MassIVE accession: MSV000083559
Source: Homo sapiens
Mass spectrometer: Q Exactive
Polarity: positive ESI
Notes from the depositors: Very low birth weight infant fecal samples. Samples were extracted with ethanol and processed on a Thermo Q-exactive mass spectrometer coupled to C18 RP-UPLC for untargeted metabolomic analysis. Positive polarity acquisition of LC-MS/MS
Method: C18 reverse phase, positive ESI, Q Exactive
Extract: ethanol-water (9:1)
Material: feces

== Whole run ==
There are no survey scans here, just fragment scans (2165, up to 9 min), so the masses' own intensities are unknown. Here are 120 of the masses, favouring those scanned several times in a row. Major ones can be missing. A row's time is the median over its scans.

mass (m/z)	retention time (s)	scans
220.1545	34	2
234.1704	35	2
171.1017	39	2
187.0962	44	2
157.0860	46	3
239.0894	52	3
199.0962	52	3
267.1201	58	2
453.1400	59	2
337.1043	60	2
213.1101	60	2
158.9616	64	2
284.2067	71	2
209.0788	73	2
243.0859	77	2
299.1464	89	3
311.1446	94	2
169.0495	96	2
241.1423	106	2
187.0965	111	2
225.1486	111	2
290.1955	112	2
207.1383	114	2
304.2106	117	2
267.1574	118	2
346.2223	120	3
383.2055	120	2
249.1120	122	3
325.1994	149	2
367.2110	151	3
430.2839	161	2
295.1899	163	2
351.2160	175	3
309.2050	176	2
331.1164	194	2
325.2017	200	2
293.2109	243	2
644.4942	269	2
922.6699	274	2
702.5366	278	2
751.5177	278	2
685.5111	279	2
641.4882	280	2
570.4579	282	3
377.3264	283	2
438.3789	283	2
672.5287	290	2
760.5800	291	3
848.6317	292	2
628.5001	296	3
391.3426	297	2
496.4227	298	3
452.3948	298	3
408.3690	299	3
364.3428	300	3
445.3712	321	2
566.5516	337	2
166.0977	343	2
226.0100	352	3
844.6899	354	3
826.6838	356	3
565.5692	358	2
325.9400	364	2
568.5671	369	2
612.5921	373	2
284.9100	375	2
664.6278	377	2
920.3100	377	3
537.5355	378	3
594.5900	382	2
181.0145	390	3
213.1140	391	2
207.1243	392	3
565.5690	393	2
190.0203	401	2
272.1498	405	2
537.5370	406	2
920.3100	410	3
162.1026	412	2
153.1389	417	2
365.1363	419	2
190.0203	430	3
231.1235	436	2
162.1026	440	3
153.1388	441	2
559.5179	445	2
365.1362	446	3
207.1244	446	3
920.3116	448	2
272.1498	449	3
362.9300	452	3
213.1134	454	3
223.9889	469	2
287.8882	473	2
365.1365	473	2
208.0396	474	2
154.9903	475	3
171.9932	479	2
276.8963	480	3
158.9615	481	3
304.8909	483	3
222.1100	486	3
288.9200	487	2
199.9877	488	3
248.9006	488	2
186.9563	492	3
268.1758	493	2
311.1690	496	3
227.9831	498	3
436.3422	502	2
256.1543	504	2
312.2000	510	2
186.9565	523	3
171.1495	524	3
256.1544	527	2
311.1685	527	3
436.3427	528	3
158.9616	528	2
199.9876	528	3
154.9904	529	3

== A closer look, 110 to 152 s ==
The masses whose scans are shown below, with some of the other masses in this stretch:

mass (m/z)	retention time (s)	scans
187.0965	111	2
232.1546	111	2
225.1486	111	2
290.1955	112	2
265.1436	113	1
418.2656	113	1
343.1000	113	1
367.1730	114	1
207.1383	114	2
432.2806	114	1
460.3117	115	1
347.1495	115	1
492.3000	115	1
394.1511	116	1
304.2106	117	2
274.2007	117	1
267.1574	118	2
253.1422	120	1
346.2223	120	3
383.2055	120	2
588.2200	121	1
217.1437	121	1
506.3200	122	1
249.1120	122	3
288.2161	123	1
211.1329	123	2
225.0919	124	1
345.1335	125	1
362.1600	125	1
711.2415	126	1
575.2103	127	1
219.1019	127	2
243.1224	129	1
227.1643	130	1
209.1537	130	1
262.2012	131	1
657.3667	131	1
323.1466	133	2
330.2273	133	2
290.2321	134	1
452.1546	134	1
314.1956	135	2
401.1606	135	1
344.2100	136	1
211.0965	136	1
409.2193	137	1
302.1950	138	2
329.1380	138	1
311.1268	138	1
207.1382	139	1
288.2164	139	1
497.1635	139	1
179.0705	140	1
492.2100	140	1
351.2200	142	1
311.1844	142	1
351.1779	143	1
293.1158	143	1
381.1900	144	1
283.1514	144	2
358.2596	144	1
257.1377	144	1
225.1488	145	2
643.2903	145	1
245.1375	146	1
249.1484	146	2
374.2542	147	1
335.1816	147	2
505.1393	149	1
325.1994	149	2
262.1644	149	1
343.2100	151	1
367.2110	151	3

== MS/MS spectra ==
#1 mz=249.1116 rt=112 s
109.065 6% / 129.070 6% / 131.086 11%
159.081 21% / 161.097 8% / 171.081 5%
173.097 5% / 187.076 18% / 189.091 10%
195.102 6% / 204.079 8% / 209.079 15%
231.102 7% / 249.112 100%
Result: Ion C14H17O4+, likely [M+H]+ of C14H16O4; structure open. Estimated probability 0.71.
Peak assignments:
m/z 109.065 C7H9O+ loss of C7H8O3
m/z 129.070 C10H9+ loss of C4H8O4
m/z 131.086 C10H11+ loss of C4H6O4
m/z 159.081 C11H11O+ loss of C3H6O3
m/z 161.097 C11H13O+ loss of C3H4O3
m/z 171.081 C12H11O+ loss of C2H6O3
m/z 173.097 C12H13O+ loss of C2H4O3
m/z 187.076 C12H11O2+ loss of C2H6O2
m/z 189.091 C12H13O2+ loss of C2H4O2
m/z 195.102 C11H15O3+ loss of C3H2O
m/z 204.079 C12H12O3+•
m/z 231.102 C14H15O3+ loss of H2O
m/z 249.112 C14H17O4+ precursor

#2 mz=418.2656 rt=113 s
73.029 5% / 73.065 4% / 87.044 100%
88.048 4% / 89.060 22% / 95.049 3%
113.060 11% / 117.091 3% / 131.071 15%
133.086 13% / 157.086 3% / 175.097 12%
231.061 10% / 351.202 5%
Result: [M+NH4]+ of C17H36O10; a weak lead is COC(O)COCCOCCOCCOCCOCCOCCOCCO or something close to it. Estimated probability 0.50.
Peak assignments:
m/z 73.029 C3H5O2+
m/z 87.044 C4H7O2+
m/z 89.060 C4H9O2+
m/z 113.060 C6H9O2+
m/z 131.071 C6H11O3+
m/z 133.086 C6H13O3+
m/z 175.097 C8H15O4+
m/z 351.202 C16H31O8+
Chance of each structure for C17H36O10 [M+NH4]+:
COC(O)COCCOCCOCCOCCOCCOCCOCCO: 0.17
none of these: 0.83

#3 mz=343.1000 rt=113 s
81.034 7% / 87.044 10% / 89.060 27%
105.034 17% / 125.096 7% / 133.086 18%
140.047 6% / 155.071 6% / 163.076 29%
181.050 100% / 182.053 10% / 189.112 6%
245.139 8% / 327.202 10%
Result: [M+H-H2O]+ of C15H20O10; a weak lead is COc1cc(C(=O)OCC2OC(O)C(O)C(O)C2O)cc(OC)c1O or something close to it. Estimated probability 0.53. Likely class: Tannins.
Peak assignments:
m/z 81.034 C5H5O+
m/z 87.044 C4H7O2+
m/z 89.060 C4H9O2+
m/z 105.034 C7H5O+
m/z 125.096 C8H13O+
m/z 133.086 C6H13O3+
m/z 155.071 C8H11O3+ loss of C7H8O6
m/z 163.076 C10H11O2+ loss of C5H8O7
m/z 181.050 C9H9O4+ loss of C6H10O5

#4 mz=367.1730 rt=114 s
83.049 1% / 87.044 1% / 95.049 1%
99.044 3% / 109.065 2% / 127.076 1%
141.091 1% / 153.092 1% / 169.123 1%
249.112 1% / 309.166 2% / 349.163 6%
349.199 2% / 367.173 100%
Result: Tentative composition C17H28NaO7+. Estimated probability 0.60.
Peak assignments:
m/z 83.049 C5H7O+
m/z 87.044 C4H7O2+
m/z 95.049 C6H7O+
m/z 99.044 C5H7O2+
m/z 109.065 C7H9O+
m/z 127.076 C7H11O2+
m/z 141.091 C8H13O2+
m/z 153.092 C9H13O2+
m/z 169.123 C10H17O2+ loss of C7H11NaO5
m/z 309.166 C15H26NaO5+ loss of C2H2O2
m/z 349.163 C17H26NaO6+ loss of H2O
m/z 367.173 C17H28NaO7+ precursor

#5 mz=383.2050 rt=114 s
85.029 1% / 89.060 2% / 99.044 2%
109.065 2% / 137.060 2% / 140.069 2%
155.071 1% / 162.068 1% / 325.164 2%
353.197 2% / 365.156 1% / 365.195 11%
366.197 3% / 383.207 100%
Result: Ion C18H32NaO7+, likely [M+Na]+ of C18H32O7; structure open. This scan alone may not settle the call. Estimated probability 0.81.
Peak assignments:
m/z 85.029 C4H5O2+
m/z 89.060 C4H9O2+
m/z 99.044 C5H7O2+
m/z 109.065 C7H9O+
m/z 137.060 C8H9O2+
m/z 155.071 C8H11O3+
m/z 365.195 C18H30NaO6+ loss of H2O
m/z 383.207 C18H32NaO7+ precursor

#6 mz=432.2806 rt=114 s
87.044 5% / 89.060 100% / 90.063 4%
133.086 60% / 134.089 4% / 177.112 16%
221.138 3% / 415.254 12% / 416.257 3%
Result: Likely Nonaethylene glycol, OCCOCCOCCOCCOCCOCCOCCOCCOCCO (C18H38O10, [M+NH4]+). Estimated probability 0.88.
Peak assignments:
m/z 87.044 C4H7O2+
m/z 89.060 C4H9O2+ from *CCOCCO
m/z 133.086 C6H13O3+ from *CCOCCOCCO
m/z 177.112 C8H17O4+ from *CCOCCOCCOCCO
m/z 415.254 C18H39O10+ loss of NH3
Chance of each structure for C18H38O10 [M+NH4]+:
Nonaethylene glycol, OCCOCCOCCOCCOCCOCCOCCOCCOCCO: 0.88
none of these: 0.12

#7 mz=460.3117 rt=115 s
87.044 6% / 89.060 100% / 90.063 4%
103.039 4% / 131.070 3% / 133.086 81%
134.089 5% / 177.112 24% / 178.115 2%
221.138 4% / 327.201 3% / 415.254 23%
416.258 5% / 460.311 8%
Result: [M+NH4]+ of C20H42O10; best candidate, uncertain: PEG-10EO, CCOCCOCCOCCOCCOCCOCCOCCOCCOCCO. Estimated probability 0.55. Likely class: Organooxygen compounds.
Peak assignments:
m/z 87.044 C4H7O2+
m/z 89.060 C4H9O2+
m/z 103.039 C4H7O3+
m/z 133.086 C6H13O3+
m/z 177.112 C8H17O4+
m/z 221.138 C10H21O5+
m/z 415.254 C18H39O10+ loss of C2H7N
m/z 460.311 C20H46NO10+ precursor
Chance of each structure for C20H42O10 [M+NH4]+:
PEG-10EO, CCOCCOCCOCCOCCOCCOCCOCCOCCOCCO: 0.55
none of these: 0.45

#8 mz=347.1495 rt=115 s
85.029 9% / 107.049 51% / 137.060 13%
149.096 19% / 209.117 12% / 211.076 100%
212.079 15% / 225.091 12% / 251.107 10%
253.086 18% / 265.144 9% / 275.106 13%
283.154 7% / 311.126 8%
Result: [M+H]+ of C19H22O6; a weak lead is Oc1ccc2cc1-c1cc(ccc1O)CC(O)C(O)CC(O)C(O)C2 or something close to it. Estimated probability 0.51.
Peak assignments:
m/z 85.029 C4H5O2+
m/z 107.049 C7H7O+
m/z 137.060 C8H9O2+
m/z 149.096 C10H13O+ loss of C9H10O5
m/z 209.117 C12H17O3+ loss of C7H6O3
m/z 211.076 C14H11O2+ loss of C5H12O4
m/z 225.091 C15H13O2+ loss of C4H10O4
m/z 251.107 C17H15O2+
m/z 253.086 C16H13O3+
m/z 265.144 C15H21O4+ loss of C4H2O2
m/z 275.106 C19H15O2+
m/z 311.126 C19H19O4+ loss of 2 H2O
Chance of each structure for C19H22O6 [M+H]+:
Oc1ccc2cc1-c1cc(ccc1O)CC(O)C(O)CC(O)C(O)C2: 0.35
Oc1ccc2cc1-c1cc(ccc1O)CC(O)C(O)C(O)CC(O)C2: 0.10
none of these: 0.55

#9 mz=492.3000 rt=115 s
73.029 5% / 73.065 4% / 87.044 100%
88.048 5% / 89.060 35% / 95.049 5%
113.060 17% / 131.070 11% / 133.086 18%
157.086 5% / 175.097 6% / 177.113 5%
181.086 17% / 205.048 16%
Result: [M+NH4]+ of C20H42O12; a weak lead is OCCOCCOCCOCCOCCOOCCOCCOCCOCCOCCO or something close to it. Estimated probability 0.52. Likely class: Organooxygen compounds.
Peak assignments:
m/z 73.029 C3H5O2+
m/z 73.065 C4H9O+
m/z 87.044 C4H7O2+
m/z 89.060 C4H9O2+
m/z 95.049 C6H7O+
m/z 113.060 C6H9O2+
m/z 131.070 C6H11O3+
m/z 133.086 C6H13O3+
m/z 157.086 C8H13O3+
m/z 175.097 C8H15O4+
m/z 177.113 C8H17O4+
m/z 181.086 C10H13O3+
Chance of each structure for C20H42O12 [M+NH4]+:
OCCOCCOCCOCCOCCOOCCOCCOCCOCCOCCO: 0.19
none of these: 0.81

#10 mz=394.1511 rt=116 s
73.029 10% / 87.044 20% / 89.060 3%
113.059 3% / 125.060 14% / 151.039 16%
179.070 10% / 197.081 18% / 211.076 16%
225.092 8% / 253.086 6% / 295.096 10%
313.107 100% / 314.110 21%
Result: Ion C19H24NO8+, likely [M+NH4]+ of C19H20O8; structure open. Estimated probability 0.91.
Peak assignments:
m/z 73.029 C3H5O2+
m/z 87.044 C4H7O2+
m/z 125.060 C7H9O2+
m/z 151.039 C8H7O3+
m/z 179.070 C10H11O3+
m/z 197.081 C10H13O4+ loss of C9H11NO4
m/z 211.076 C14H11O2+ loss of C5H13NO6
m/z 225.092 C15H13O2+ loss of C4H11NO6
m/z 253.086 C16H13O3+
m/z 295.096 C18H15O4+
m/z 313.107 C18H17O5+

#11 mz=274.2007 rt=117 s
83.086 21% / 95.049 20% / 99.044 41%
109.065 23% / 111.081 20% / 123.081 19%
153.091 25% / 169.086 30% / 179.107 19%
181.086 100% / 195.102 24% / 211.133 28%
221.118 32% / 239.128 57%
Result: Tentative composition C14H28NO4+. Estimated probability 0.81.
Peak assignments:
m/z 83.086 C6H11+ loss of C8H17NO4
m/z 95.049 C6H7O+
m/z 99.044 C5H7O2+ loss of C9H21NO2
m/z 109.065 C7H9O+
m/z 111.081 C7H11O+ loss of C7H17NO3
m/z 123.081 C8H11O+
m/z 179.107 C11H15O2+
m/z 211.133 C12H19O3+

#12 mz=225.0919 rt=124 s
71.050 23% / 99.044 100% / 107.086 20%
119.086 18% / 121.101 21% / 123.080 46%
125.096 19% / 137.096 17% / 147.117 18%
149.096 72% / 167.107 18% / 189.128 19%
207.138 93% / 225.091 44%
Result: Tentative composition C15H13O2+. Possibly formed in the source.

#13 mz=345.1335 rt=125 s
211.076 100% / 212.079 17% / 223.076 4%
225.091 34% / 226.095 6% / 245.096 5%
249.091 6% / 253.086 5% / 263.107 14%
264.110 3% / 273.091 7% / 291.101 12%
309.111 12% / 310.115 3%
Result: Ion C19H21O6+, likely [M+H]+ of C19H20O6; structure open. Estimated probability 0.98.
Peak assignments:
m/z 211.076 C14H11O2+ loss of C5H10O4
m/z 225.091 C15H13O2+ loss of C4H8O4
m/z 245.096 C18H13O+
m/z 249.091 C17H13O2+
m/z 253.086 C16H13O3+ loss of C3H8O3
m/z 263.107 C18H15O2+
m/z 273.091 C19H13O2+
m/z 291.101 C19H15O3+ loss of 3 H2O
m/z 309.111 C19H17O4+ loss of 2 H2O
Chance of each structure for C19H20O6 [M+H]+:
carpinontriol B, O=C1CCc2ccc(O)c(c2)-c2cc(ccc2O)CC(O)C(O)C1O: 0.13
Carpinontriol A, O=C1CC(O)C(O)Cc2ccc(O)c(c2)-c2cc(ccc2O)CC1O: 0.11
O=C1CC(O)Cc2ccc(O)c(c2)-c2cc(ccc2O)CC(O)C1O: 0.04
none of these: 0.72

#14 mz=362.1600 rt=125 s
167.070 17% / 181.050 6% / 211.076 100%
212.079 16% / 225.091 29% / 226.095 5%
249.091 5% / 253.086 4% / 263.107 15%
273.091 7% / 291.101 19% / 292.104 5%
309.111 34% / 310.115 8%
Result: Appears at about the same time as scan 13, and together they fit one molecule, C19H20O6, as [M+H]+ there and [M+NH4]+ here. The ion is then C19H24NO6+.
Peak assignments:
m/z 167.070 C9H11O3+ loss of C10H13NO3
m/z 181.050 C9H9O4+ loss of C10H15NO2
m/z 211.076 C14H11O2+ loss of C5H13NO4
m/z 225.091 C15H13O2+ loss of C4H11NO4
m/z 249.091 C17H13O2+
m/z 253.086 C16H13O3+
m/z 263.107 C18H15O2+
m/z 273.091 C19H13O2+
m/z 291.101 C19H15O3+
m/z 309.111 C19H17O4+ loss of 2 H2O + NH3
Chance of each structure for C19H20O6 [M+NH4]+:
carpinontriol B, O=C1CCc2ccc(O)c(c2)-c2cc(ccc2O)CC(O)C(O)C1O: 0.18
Carpinontriol A, O=C1CC(O)C(O)Cc2ccc(O)c(c2)-c2cc(ccc2O)CC1O: 0.08
O=C1CC(O)Cc2ccc(O)c(c2)-c2cc(ccc2O)CC(O)C1O: 0.08
none of these: 0.66

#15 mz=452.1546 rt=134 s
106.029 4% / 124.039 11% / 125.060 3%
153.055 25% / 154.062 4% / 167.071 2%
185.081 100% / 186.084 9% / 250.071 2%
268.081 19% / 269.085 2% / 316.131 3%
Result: Ion C21H26NO10+, likely [M+H]+ of C21H25NO10; structure open. Estimated probability 0.90.
Peak assignments:
m/z 124.039 C6H6NO2+
m/z 153.055 C8H9O3+
m/z 185.081 C9H13O4+
m/z 268.081 C12H14NO6+ loss of C9H12O4
Chance of each structure for C21H25NO10 [M+H]+:
COc1cc(OC2OC(COC(=O)c3cccnc3)C(O)C(O)C2O)cc(OC)c1OC (in silico): 0.22
none of these: 0.78

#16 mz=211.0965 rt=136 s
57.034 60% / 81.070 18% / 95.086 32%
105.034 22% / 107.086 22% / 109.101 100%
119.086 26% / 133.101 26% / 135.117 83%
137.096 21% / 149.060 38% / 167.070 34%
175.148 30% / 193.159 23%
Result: The ion is C11H15O4+. Estimated probability 1.00.
Peak assignments:
m/z 57.034 C3H5O+ loss of C8H10O3
m/z 81.070 C6H9+ loss of C5H6O4
m/z 95.086 C7H11+ loss of C4H4O4
m/z 105.034 C7H5O+ loss of C4H10O3
m/z 107.086 C8H11+ loss of C3H4O4
m/z 109.101 C8H13+ loss of C3H2O4
m/z 119.086 C9H11+ loss of C2H4O4
m/z 133.101 C10H13+ loss of CH2O4
m/z 137.096 C9H13O+ loss of C2H2O3
m/z 149.060 C9H9O2+ loss of C2H6O2
m/z 167.070 C9H11O3+ loss of C2H4O

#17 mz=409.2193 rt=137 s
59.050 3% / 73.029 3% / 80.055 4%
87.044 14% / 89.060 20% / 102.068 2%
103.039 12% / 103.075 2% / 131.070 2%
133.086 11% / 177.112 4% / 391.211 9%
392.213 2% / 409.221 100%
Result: Ion C20H34NaO7+, likely [M+Na]+ of C20H34O7; structure open. Estimated probability 0.81.
Peak assignments:
m/z 59.050 C3H7O+
m/z 73.029 C3H5O2+
m/z 87.044 C4H7O2+
m/z 89.060 C4H9O2+
m/z 103.039 C4H7O3+
m/z 103.075 C5H11O2+
m/z 131.070 C6H11O3+
m/z 133.086 C6H13O3+
m/z 177.112 C8H17O4+
m/z 391.211 C20H32NaO6+ loss of H2O
m/z 409.221 C20H34NaO7+ precursor

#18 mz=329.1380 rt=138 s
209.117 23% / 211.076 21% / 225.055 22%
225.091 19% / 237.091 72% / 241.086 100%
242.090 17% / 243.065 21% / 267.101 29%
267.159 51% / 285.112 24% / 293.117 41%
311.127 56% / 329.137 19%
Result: The ion is C19H21O5+. Estimated probability 0.98.
Peak assignments:
m/z 209.117 C12H17O3+ loss of C7H4O2
m/z 211.076 C14H11O2+ loss of C5H10O3
m/z 225.055 C14H9O3+ loss of C5H12O2
m/z 225.091 C15H13O2+ loss of C4H8O3
m/z 237.091 C16H13O2+ loss of C3H8O3
m/z 241.086 C15H13O3+ loss of C4H8O2
m/z 243.065 C14H11O4+ loss of C5H10O
m/z 267.101 C17H15O3+ loss of C2H6O2
m/z 285.112 C17H17O4+ loss of C2H4O
m/z 293.117 C19H17O3+ loss of 2 H2O
m/z 311.127 C19H19O4+ loss of H2O
m/z 329.137 C19H21O5+ precursor

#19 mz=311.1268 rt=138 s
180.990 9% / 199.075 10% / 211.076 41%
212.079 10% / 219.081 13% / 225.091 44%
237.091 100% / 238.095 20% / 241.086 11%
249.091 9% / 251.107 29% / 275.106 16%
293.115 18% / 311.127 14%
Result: Ion C19H19O4+, likely [M+H]+ of C19H18O4; structure open. Estimated probability 0.84.
Peak assignments:
m/z 199.075 C13H11O2+ loss of C6H8O2
m/z 211.076 C14H11O2+ loss of C5H8O2
m/z 219.081 C16H11O+ loss of C3H8O3
m/z 225.091 C15H13O2+ loss of C4H6O2
m/z 237.091 C16H13O2+ loss of C3H6O2
m/z 241.086 C15H13O3+ loss of C4H6O
m/z 249.091 C17H13O2+ loss of C2H6O2
m/z 251.107 C17H15O2+ loss of C2H4O2
m/z 275.106 C19H15O2+ loss of 2 H2O
m/z 311.127 C19H19O4+ precursor
Chance of each structure for C19H18O4 [M+H]+:
O=C1CCc2ccc(O)c(c2)-c2cc(ccc2O)CCC2OC12: 0.09
O=C1C=CC(O)Cc2ccc(O)c(c2)-c2cc(ccc2O)CC1: 0.07
O=C1C=CCCc2ccc(O)c(c2)-c2cc(ccc2O)CC1O: 0.05
O=C1Cc2ccc(O)c(c2)-c2cc(ccc2O)CCCC2OC12: 0.05
none of these: 0.74

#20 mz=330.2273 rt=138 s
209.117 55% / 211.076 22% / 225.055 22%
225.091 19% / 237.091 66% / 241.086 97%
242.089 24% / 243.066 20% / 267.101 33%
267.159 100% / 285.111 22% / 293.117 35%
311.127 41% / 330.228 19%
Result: Ion C17H32NO5+, likely [M+NH4]+ of C17H28O5; structure open. Some main peaks are unassigned, so the spectrum may be mixed.

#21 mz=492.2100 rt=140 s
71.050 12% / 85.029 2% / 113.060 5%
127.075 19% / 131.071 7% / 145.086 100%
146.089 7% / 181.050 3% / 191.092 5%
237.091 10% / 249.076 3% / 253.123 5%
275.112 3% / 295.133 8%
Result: Ion C21H34NO12+, likely [M+NH4]+ of C21H30O12; structure open. This scan alone may not settle the call. Estimated probability 0.78.
Peak assignments:
m/z 71.050 C4H7O+
m/z 113.060 C6H9O2+
m/z 127.075 C7H11O2+
m/z 131.071 C6H11O3+
m/z 145.086 C7H13O3+
m/z 191.092 C8H15O5+
m/z 237.091 C16H13O2+
m/z 253.123 C17H17O2+
m/z 295.133 C19H19O3+

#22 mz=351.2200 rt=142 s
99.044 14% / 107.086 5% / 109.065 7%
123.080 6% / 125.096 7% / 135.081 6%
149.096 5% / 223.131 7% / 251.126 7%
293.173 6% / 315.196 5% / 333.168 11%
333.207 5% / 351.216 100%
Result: Tentative composition C20H31O5+. Estimated probability 0.81.
Peak assignments:
m/z 99.044 C5H7O2+
m/z 107.086 C8H11+
m/z 109.065 C7H9O+
m/z 123.080 C8H11O+
m/z 125.096 C8H13O+
m/z 135.081 C9H11O+
m/z 149.096 C10H13O+
m/z 293.173 C17H25O4+ loss of C3H6O
m/z 315.196 C20H27O3+ loss of 2 H2O
m/z 333.207 C20H29O4+ loss of H2O
m/z 351.216 C20H31O5+ precursor

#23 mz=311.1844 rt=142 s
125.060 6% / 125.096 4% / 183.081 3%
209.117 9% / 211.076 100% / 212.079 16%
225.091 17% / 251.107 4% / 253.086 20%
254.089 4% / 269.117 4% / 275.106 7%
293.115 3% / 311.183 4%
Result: Reads as calcium adduct ion (CaC11H31N2O5+). Estimated probability 0.59.

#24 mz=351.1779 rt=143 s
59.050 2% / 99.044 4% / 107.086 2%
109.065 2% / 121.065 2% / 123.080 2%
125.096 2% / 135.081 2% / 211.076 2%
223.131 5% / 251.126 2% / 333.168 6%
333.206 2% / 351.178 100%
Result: Ion C17H28NaO6+, likely [M+Na]+ of C17H28O6; structure open. Estimated probability 0.80.
Peak assignments:
m/z 59.050 C3H7O+
m/z 99.044 C5H7O2+
m/z 107.086 C8H11+
m/z 109.065 C7H9O+
m/z 121.065 C8H9O+
m/z 123.080 C8H11O+
m/z 125.096 C8H13O+
m/z 135.081 C9H11O+
m/z 223.131 C11H20NaO3+ loss of C6H8O3
m/z 251.126 C12H20NaO4+ loss of C5H8O2
m/z 333.168 C17H26NaO5+ loss of H2O
m/z 351.178 C17H28NaO6+ precursor

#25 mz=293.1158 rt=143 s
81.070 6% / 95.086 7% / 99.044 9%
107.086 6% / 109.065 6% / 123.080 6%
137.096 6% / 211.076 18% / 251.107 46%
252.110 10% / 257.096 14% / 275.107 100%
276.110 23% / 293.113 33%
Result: Ion C19H17O3+, likely [M+H]+ of C19H16O3; structure open. Estimated probability 0.92.
Peak assignments:
m/z 81.070 C6H9+
m/z 95.086 C7H11+ loss of C12H6O3
m/z 99.044 C5H7O2+ loss of C14H10O
m/z 107.086 C8H11+ loss of C11H6O3
m/z 109.065 C7H9O+ loss of C12H8O2
m/z 123.080 C8H11O+ loss of C11H6O2
m/z 211.076 C14H11O2+ loss of C5H6O
m/z 251.107 C17H15O2+ loss of C2H2O
m/z 257.096 C19H13O+ loss of 2 H2O
m/z 275.107 C19H15O2+ loss of H2O

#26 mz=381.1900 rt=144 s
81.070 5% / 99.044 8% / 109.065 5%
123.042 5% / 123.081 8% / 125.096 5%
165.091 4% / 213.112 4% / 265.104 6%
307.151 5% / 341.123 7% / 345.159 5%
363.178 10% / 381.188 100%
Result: Ion C18H30NaO7+, likely [M+Na]+ of C18H30O7; structure open. Estimated probability 0.82.
Peak assignments:
m/z 81.070 C6H9+
m/z 99.044 C5H7O2+
m/z 109.065 C7H9O+
m/z 123.042 C5H8NaO2+
m/z 123.081 C8H11O+
m/z 125.096 C8H13O+
m/z 165.091 C10H13O2+
m/z 213.112 C11H17O4+ loss of C7H13NaO3
m/z 265.104 C12H18NaO5+ loss of C6H12O2
m/z 307.151 C15H24NaO5+ loss of C3H6O2
m/z 363.178 C18H28NaO6+ loss of H2O
m/z 381.188 C18H30NaO7+ precursor

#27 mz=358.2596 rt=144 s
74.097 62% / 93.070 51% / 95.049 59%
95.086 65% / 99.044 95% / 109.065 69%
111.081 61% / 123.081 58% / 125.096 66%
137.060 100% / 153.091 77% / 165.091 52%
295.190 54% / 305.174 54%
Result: Tentative composition C19H36NO5+. This scan alone may not settle the call. Estimated probability 0.80.
Peak assignments:
m/z 93.070 C7H9+
m/z 95.049 C6H7O+
m/z 95.086 C7H11+
m/z 99.044 C5H7O2+
m/z 109.065 C7H9O+
m/z 111.081 C7H11O+
m/z 123.081 C8H11O+
m/z 125.096 C8H13O+
m/z 137.060 C8H9O2+
m/z 153.091 C9H13O2+
m/z 165.091 C10H13O2+
m/z 295.190 C17H27O4+

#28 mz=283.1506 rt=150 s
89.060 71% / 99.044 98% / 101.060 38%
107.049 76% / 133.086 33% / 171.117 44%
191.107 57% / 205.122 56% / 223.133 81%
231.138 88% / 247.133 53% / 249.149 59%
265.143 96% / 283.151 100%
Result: Tentative composition C13H24NaO5+. This spectrum alone may not be enough to confirm it. Estimated probability 0.59.
Peak assignments:
m/z 89.060 C4H9O2+ loss of C9H15NaO3
m/z 99.044 C5H7O2+ loss of C8H17NaO3
m/z 101.060 C5H9O2+ loss of C8H15NaO3
m/z 107.049 C7H7O+
m/z 133.086 C6H13O3+ loss of C7H11NaO2
m/z 191.107 C12H15O2+
m/z 205.122 C13H17O2+
m/z 223.133 C13H19O3+
m/z 283.151 C13H24NaO5+ precursor

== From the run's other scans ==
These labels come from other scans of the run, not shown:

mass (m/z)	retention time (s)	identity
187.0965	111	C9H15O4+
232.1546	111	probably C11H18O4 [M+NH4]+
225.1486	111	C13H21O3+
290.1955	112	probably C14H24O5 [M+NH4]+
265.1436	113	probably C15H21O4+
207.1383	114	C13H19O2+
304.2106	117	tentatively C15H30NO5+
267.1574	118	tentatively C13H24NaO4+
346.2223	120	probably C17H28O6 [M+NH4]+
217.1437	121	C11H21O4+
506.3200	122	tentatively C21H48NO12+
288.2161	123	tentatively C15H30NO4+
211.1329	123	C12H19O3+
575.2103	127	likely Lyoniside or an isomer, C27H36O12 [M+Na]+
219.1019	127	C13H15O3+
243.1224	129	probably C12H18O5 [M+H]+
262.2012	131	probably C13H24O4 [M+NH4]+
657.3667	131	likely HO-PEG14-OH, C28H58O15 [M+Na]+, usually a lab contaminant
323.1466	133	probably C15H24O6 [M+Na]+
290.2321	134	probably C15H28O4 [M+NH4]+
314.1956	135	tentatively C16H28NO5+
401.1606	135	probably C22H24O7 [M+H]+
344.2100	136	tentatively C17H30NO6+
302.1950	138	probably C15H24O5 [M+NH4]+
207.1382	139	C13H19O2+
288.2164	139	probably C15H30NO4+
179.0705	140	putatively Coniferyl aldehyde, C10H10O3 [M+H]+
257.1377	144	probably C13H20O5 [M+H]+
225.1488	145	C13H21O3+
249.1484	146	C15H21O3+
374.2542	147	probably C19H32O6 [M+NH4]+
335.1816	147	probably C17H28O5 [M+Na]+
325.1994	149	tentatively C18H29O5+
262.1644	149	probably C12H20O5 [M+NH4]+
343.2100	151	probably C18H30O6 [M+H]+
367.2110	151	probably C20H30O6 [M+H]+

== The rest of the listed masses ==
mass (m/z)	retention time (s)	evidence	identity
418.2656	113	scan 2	tentatively COC(O)COCCOCCOCCOCCOCCOCCOCCO or an isomer, C17H36O10 [M+NH4]+, usually a lab contaminant
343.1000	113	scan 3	tentatively COc1cc(C(=O)OCC2OC(O)C(O)C(O)C2O)cc(OC)c1O or an isomer, C15H20O10 [M+H-H2O]+
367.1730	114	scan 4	tentatively C17H28NaO7+
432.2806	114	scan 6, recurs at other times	likely Nonaethylene glycol, C18H38O10 [M+NH4]+, usually a lab contaminant (perhaps background, or a peak's tail)
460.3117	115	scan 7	tentatively PEG-10EO, C20H42O10 [M+NH4]+, usually a lab contaminant
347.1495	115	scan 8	tentatively Oc1ccc2cc1-c1cc(ccc1O)CC(O)C(O)CC(O)C(O)C2 or an isomer, C19H22O6 [M+H]+
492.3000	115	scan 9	tentatively OCCOCCOCCOCCOCCOOCCOCCOCCOCCOCCO or an isomer, C20H42O12 [M+NH4]+, usually a lab contaminant
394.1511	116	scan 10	probably C19H20O8 [M+NH4]+
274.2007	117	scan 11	tentatively C14H28NO4+
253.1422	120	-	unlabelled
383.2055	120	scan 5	probably C18H32O7 [M+Na]+
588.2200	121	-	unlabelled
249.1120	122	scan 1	probably C14H16O4 [M+H]+
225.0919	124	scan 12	tentatively C15H13O2+
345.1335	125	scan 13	probably C19H20O6 [M+H]+
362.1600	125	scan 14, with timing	probably [M+NH4]+ of the molecule that gives 345.1335 (C19H20O6)
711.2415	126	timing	probably [2M+Na]+ of the molecule that gives 345.1335 (C19H20O6)
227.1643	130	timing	probably [M+H-H2O]+ of the molecule that gives 262.2012 (C13H24O4)
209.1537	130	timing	probably [M+H-2H2O]+ of the molecule that gives 262.2012 (C13H24O4)
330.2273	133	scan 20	probably C17H28O5 [M+NH4]+ (the spectrum may be mixed)
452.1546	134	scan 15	probably C21H25NO10 [M+H]+
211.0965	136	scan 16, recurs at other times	C11H15O4+ (perhaps background, or a peak's tail)
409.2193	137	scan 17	probably C20H34O7 [M+Na]+
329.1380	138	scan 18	C19H21O5+
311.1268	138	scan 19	probably C19H18O4 [M+H]+
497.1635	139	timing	probably [M+Na]+ of the molecule that gives 492.2100 (C21H30O12)
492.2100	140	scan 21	probably C21H30O12 [M+NH4]+
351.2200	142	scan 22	tentatively C20H31O5+
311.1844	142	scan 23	probably a calcium adduct ion
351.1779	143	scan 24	probably C17H28O6 [M+Na]+
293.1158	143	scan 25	probably C19H16O3 [M+H]+
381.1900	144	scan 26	probably C18H30O7 [M+Na]+
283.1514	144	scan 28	tentatively C13H24NaO5+
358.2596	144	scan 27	tentatively C19H36NO5+
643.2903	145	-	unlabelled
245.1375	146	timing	probably [M+H]+ of the molecule that gives 262.1644 (C12H20O5)
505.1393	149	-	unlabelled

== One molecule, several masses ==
- At 125 s, 3 masses probably come from one molecule, C19H20O6: 345.1335 [M+H]+, 362.1600 [M+NH4]+ and 711.2415 [2M+Na]+.
- At 131 s, 3 masses probably come from one molecule, C13H24O4: 262.2012 [M+NH4]+, 227.1643 [M+H-H2O]+ and 209.1537 [M+H-2H2O]+.
- At 140 s, 2 masses probably come from one molecule, C21H30O12: 492.2100 [M+NH4]+ and 497.1635 [M+Na]+.
- At 149 s, 2 masses probably come from one molecule, C12H20O5: 262.1644 [M+NH4]+ and 245.1375 [M+H]+.